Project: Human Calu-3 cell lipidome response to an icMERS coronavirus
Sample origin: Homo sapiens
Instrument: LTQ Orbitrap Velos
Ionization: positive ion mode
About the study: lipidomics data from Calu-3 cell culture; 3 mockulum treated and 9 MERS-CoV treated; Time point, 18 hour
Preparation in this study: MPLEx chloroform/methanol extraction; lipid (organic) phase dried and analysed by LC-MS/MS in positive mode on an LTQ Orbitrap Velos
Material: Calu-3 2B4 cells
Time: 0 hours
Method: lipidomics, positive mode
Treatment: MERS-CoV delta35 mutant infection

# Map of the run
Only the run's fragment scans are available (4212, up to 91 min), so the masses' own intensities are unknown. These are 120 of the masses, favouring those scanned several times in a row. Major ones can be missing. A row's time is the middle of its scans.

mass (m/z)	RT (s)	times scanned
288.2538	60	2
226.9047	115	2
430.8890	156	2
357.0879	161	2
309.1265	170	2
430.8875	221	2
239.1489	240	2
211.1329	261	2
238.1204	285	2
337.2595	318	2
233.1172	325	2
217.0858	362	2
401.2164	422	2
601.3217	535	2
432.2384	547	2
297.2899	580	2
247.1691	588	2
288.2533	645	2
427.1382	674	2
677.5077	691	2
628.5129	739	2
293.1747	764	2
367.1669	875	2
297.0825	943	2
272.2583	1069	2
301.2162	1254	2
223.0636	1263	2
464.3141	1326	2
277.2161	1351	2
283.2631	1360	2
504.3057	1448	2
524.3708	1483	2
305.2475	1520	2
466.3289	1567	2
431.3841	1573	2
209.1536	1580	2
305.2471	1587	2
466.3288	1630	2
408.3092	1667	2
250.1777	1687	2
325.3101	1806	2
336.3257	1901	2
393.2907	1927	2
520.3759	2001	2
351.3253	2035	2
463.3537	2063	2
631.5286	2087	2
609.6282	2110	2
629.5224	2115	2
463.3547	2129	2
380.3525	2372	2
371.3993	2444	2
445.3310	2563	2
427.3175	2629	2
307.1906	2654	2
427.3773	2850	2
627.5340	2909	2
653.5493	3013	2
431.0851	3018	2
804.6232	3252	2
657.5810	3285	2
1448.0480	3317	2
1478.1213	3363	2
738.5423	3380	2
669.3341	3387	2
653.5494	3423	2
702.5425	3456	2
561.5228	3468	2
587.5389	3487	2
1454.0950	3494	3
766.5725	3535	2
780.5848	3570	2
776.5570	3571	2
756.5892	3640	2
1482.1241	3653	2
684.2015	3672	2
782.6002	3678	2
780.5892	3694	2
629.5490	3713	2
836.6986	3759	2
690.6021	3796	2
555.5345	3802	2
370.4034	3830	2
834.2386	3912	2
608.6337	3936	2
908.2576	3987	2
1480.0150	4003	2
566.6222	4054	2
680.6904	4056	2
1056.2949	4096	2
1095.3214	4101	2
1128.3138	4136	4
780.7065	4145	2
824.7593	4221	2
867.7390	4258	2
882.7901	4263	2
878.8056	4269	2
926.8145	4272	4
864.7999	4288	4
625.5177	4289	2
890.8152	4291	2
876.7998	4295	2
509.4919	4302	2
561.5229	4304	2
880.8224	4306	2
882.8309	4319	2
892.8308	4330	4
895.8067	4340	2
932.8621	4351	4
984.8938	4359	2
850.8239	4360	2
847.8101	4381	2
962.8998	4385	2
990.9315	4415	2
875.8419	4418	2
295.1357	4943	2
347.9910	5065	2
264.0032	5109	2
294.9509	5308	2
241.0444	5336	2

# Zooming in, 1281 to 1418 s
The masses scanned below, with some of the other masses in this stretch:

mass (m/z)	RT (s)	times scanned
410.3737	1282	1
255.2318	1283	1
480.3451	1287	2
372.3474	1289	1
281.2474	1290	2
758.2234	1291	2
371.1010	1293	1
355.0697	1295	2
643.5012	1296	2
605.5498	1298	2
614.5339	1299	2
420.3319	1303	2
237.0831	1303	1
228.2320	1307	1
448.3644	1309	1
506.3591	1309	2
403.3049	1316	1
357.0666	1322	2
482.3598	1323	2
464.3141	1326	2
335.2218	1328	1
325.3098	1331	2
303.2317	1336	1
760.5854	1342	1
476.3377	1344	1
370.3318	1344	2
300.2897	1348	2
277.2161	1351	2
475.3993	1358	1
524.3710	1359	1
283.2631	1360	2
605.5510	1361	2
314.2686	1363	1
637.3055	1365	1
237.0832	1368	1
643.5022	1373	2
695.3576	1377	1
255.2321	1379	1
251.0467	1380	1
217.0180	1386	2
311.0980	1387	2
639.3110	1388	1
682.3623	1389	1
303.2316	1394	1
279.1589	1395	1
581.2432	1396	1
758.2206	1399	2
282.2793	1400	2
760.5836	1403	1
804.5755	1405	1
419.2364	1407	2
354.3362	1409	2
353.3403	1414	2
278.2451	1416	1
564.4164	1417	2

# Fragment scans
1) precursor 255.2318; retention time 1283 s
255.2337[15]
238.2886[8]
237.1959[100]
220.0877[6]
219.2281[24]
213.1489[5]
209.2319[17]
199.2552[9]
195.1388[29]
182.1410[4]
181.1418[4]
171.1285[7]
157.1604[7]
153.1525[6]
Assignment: The ion is C16H31O2+. A better scan would help confirm this. Much of the strong signal is not assigned to this ion.

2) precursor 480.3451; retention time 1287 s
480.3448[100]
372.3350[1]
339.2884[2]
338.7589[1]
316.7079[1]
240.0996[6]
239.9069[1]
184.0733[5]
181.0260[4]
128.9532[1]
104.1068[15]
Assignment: Likely formula C24H50NO6P ([M+H]+, ion C24H51NO6P+). Likely class: Glycerophospholipids.
Assigned peaks:
- 480.3448 C24H51NO6P+ precursor
- 339.2884 C21H39O3+
- 240.0996 C8H19NO5P+
- 184.0733 C5H15NO4P+
- 181.0260 C5H10O5P+
- 104.1068 C5H14NO+

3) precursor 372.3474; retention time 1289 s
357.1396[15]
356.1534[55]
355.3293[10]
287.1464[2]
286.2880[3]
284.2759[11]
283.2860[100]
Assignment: Ion formula probably C22H46NO3+.

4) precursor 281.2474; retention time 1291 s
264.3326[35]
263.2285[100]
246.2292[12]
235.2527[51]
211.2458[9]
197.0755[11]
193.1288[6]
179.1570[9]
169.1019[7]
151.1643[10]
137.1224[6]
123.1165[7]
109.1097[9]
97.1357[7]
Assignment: The ion is C18H33O2+. A better scan would help confirm this. Much of the strong signal is not assigned to this ion.

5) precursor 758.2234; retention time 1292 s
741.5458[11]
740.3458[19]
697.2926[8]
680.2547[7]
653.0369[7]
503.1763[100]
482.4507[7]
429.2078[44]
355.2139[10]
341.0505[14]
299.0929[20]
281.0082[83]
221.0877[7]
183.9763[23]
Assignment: Likely siloxane background ion. A better scan would help confirm this.

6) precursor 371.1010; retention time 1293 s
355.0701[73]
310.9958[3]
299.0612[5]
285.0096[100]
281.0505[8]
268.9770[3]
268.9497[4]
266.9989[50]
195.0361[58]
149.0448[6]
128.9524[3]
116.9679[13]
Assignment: Likely siloxane background ion.

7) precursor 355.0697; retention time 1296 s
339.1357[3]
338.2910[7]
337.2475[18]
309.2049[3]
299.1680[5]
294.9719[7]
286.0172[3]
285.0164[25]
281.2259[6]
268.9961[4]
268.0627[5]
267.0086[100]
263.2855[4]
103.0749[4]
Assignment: Likely siloxane background ion. A better scan would help confirm this.

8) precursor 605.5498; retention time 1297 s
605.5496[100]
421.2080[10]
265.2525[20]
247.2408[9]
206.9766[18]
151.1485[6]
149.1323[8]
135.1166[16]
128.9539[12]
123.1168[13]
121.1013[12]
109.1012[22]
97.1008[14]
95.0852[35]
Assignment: Likely formula C39H74O5 ([M+H-H2O]+, ion C39H73O4+). Likely class: Glycerolipids.
Assigned peaks:
- 605.5496 C39H73O4+ precursor
- 265.2525 C18H33O+
- 247.2408 C18H31+
- 151.1485 C11H19+
- 149.1323 C11H17+
- 135.1166 C10H15+
- 123.1168 C9H15+
- 121.1013 C9H13+
- 109.1012 C8H13+
- 97.1008 C7H13+
- 95.0852 C7H11+

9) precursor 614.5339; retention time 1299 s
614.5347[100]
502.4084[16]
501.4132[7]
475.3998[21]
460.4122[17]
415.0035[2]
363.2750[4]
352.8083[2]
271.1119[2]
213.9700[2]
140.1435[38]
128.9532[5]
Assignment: Level 4: C36H72NO6+.
Assigned peaks:
- 614.5347 C36H72NO6+ precursor
- 502.4084 C28H56NO6+
- 501.4132 C29H57O6+
- 475.3998 C27H55O6+
- 363.2750 C19H39O6+

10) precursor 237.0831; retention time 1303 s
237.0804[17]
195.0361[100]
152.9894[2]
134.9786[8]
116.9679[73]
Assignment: Likely inorganic or metal-containing ion.

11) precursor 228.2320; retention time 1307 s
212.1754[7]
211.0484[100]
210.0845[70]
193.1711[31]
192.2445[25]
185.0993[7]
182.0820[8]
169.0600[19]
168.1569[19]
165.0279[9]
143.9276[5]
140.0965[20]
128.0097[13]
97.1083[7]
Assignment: Ion formula probably C14H30NO+.

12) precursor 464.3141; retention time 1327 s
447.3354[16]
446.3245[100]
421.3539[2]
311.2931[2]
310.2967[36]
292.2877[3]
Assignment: The ion is C23H47NO6P+. A better scan would help confirm this. Much of the strong signal is not assigned to this ion.

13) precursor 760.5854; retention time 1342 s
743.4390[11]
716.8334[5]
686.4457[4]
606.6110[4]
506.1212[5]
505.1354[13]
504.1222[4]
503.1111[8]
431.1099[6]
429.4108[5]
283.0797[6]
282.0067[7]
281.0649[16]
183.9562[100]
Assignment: Ion formula probably C42H83NO8P+. Likely class: Glycerophospholipids.

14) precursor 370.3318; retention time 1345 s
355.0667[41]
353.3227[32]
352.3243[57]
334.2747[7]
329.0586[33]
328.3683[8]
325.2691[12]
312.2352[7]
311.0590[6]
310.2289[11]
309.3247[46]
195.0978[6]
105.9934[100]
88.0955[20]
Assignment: The ion is C22H44NO3+. A better scan would help confirm this.

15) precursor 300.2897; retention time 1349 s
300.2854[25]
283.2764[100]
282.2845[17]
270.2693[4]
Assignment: The ion is C18H38NO2+. Much of the strong signal is not assigned to this ion.

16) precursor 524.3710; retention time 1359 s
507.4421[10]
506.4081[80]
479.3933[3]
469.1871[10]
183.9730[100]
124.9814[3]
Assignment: Ion formula probably C26H55NO7P+. A better scan would help confirm this. Much of the strong signal is not assigned to this ion.

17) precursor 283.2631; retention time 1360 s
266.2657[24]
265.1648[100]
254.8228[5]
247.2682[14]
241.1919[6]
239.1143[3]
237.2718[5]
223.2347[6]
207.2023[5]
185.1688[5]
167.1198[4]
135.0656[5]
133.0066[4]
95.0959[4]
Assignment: The ion is C18H35O2+. A better scan would help confirm this.

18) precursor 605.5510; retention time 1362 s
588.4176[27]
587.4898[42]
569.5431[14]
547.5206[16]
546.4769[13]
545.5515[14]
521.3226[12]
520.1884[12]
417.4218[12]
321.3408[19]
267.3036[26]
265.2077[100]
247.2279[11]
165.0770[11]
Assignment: The ion is C39H73O4+. A better scan would help confirm this.

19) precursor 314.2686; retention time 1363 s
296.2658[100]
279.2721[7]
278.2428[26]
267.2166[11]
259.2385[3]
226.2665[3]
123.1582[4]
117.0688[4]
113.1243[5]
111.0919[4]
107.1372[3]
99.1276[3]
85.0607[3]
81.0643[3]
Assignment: Ion formula probably C18H36NO3+. Much of the strong signal is not assigned to this ion.

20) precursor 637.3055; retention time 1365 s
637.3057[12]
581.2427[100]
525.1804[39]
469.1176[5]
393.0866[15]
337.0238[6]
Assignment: Ion formula probably C33H51O8P2+. Another ion of the same compound would help confirm this.
Assigned peaks:
- 637.3057 C33H51O8P2+ precursor
- 581.2427 C29H43O8P2+
- 525.1804 C25H35O8P2+
- 469.1176 C21H27O8P2+
- 393.0866 C15H23O8P2+
- 337.0238 C11H15O8P2+

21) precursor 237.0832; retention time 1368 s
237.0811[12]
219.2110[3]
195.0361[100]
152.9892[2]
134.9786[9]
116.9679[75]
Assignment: Likely inorganic or metal-containing ion.

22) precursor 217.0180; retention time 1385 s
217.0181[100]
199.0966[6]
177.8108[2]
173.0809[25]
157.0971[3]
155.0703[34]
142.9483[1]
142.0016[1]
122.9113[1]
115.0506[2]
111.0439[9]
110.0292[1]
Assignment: Fragments with one fitting formula: 111.0439 C6H7O2+.

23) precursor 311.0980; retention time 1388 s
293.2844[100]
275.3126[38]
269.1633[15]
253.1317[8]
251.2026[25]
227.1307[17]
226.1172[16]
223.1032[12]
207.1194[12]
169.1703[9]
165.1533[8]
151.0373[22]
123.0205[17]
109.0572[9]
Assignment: Likely siloxane background ion. A better scan would help confirm this.

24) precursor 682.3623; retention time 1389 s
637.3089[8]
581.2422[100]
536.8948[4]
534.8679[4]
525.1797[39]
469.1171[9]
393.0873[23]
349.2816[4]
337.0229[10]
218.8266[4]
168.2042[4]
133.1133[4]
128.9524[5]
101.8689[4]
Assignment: Tentative formulas, best first: C35H58NO8P2+, score 0.20.

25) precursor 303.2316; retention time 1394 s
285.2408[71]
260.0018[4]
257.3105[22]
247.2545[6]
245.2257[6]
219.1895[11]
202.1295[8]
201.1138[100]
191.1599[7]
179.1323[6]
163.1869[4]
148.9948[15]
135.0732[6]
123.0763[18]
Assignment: Ion formula probably C20H31O2+. A better scan would help confirm this. Much of the strong signal is not assigned to this ion.

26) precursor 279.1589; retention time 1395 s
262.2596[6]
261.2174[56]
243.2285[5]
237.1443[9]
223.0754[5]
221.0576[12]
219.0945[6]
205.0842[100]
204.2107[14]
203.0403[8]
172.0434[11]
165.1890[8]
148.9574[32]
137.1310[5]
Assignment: The ion is C16H23O4+. A better scan would help confirm this.

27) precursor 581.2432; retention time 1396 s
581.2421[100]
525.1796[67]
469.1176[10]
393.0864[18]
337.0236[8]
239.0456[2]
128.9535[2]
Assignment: Losses from the precursor: C4H8 to 525.1796. Tentative formulas, best first: C38H33N2O4+, score 0.24.

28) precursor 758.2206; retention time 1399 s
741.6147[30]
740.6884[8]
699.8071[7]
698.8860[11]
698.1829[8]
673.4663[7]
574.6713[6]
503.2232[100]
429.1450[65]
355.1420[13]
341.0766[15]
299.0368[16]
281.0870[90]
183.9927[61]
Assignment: Likely siloxane background ion. A better scan would help confirm this.

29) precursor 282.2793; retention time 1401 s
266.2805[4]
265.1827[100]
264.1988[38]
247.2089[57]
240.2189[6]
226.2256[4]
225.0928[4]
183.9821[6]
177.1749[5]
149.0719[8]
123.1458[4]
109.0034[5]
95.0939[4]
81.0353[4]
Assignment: The ion is C18H36NO+. A better scan would help confirm this. Much of the strong signal is not assigned to this ion.

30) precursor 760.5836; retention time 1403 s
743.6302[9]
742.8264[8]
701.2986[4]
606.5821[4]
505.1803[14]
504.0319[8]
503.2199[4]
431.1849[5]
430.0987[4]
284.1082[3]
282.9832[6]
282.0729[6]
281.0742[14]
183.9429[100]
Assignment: The ion is C42H83NO8P+. A better scan would help confirm this. Much of the strong signal is not assigned to this ion.

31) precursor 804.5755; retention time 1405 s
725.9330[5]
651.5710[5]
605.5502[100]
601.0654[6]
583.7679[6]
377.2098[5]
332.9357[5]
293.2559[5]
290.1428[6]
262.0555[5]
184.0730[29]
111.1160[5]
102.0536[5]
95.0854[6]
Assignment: Likely formula C43H82NO10P ([M+H]+, ion C43H83NO10P+). Likely class: Glycerophospholipids.
Assigned peaks:
- 605.5502 C39H73O4+
- 184.0730 C5H15NO4P+
- 111.1160 C8H15+
- 95.0854 C7H11+

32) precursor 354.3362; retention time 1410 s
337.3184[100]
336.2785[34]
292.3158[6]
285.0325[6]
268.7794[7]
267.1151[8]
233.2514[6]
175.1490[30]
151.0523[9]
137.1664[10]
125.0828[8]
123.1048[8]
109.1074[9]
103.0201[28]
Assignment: Ion formula probably C22H44NO2+.

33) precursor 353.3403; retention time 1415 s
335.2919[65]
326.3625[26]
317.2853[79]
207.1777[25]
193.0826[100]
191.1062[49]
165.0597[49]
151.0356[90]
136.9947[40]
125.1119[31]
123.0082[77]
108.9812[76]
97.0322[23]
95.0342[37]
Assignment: The ion is C23H45O2+. A better scan would help confirm this. Much of the strong signal is not assigned to this ion.

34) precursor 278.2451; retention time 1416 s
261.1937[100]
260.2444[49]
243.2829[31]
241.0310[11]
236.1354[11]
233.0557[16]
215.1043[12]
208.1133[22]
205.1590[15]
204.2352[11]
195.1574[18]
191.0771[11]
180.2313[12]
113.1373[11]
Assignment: Ion formula probably C16H33NNaO+. Another ion of the same compound would help confirm this. Much of the strong signal is not assigned to this ion.

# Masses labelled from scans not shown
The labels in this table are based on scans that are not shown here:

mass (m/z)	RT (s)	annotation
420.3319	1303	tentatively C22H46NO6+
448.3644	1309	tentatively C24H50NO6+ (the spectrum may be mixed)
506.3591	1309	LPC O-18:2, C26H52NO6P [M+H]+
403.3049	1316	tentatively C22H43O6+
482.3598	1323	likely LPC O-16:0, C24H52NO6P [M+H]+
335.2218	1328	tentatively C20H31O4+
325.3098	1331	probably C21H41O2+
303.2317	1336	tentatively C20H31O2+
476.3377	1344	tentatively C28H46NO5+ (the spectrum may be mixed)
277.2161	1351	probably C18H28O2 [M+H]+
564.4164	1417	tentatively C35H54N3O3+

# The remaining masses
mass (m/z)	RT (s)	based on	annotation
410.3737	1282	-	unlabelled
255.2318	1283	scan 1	probably C16H31O2+ (the spectrum may be mixed)
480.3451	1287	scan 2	probably C24H50NO6P [M+H]+
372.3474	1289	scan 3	tentatively C22H46NO3+
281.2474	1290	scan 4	probably C18H33O2+ (the spectrum may be mixed)
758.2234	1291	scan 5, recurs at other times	probably a siloxane background ion (perhaps background, or a peak's tail)
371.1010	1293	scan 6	probably a siloxane background ion
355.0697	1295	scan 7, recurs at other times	probably a siloxane background ion (perhaps background, or a peak's tail)
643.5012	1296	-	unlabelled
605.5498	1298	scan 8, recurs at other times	probably C39H74O5 [M+H-H2O]+ (perhaps background, or a peak's tail)
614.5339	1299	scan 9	C36H72NO6+
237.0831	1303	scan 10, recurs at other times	probably an inorganic or metal-containing ion (perhaps background, or a peak's tail)
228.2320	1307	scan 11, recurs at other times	tentatively C14H30NO+ (perhaps background, or a peak's tail)
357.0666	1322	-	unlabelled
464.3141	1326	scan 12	probably C23H47NO6P+ (the spectrum may be mixed)
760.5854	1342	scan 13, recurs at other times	tentatively C42H83NO8P+ (perhaps background, or a peak's tail)
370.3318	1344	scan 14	probably C22H44NO3+
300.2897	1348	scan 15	probably C18H38NO2+ (the spectrum may be mixed)
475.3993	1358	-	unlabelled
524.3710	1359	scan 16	tentatively C26H55NO7P+ (the spectrum may be mixed)
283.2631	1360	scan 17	probably C18H35O2+
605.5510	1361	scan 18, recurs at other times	probably C39H73O4+ (perhaps background, or a peak's tail)
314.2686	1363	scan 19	tentatively C18H36NO3+ (the spectrum may be mixed)
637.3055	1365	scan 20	tentatively C33H51O8P2+
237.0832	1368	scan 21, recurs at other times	probably an inorganic or metal-containing ion (perhaps background, or a peak's tail)
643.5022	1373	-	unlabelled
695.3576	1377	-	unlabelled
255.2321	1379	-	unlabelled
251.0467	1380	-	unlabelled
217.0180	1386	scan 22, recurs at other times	unlabelled (perhaps background, or a peak's tail)
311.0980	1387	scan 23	probably a siloxane background ion
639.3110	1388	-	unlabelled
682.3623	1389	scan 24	unlabelled
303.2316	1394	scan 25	tentatively C20H31O2+ (the spectrum may be mixed)
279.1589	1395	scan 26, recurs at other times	probably C16H23O4+ (perhaps background, or a peak's tail)
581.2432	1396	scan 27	unlabelled
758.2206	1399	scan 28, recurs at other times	probably a siloxane background ion (perhaps background, or a peak's tail)
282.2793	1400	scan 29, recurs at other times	probably C18H36NO+ (the spectrum may be mixed) (perhaps background, or a peak's tail)
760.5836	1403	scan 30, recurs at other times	probably C42H83NO8P+ (the spectrum may be mixed) (perhaps background, or a peak's tail)
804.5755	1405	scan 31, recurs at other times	probably C43H82NO10P [M+H]+ (perhaps background, or a peak's tail)
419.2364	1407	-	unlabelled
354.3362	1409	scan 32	tentatively C22H44NO2+
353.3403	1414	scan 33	probably C23H45O2+ (the spectrum may be mixed)
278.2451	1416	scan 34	tentatively C16H33NNaO+ (the spectrum may be mixed)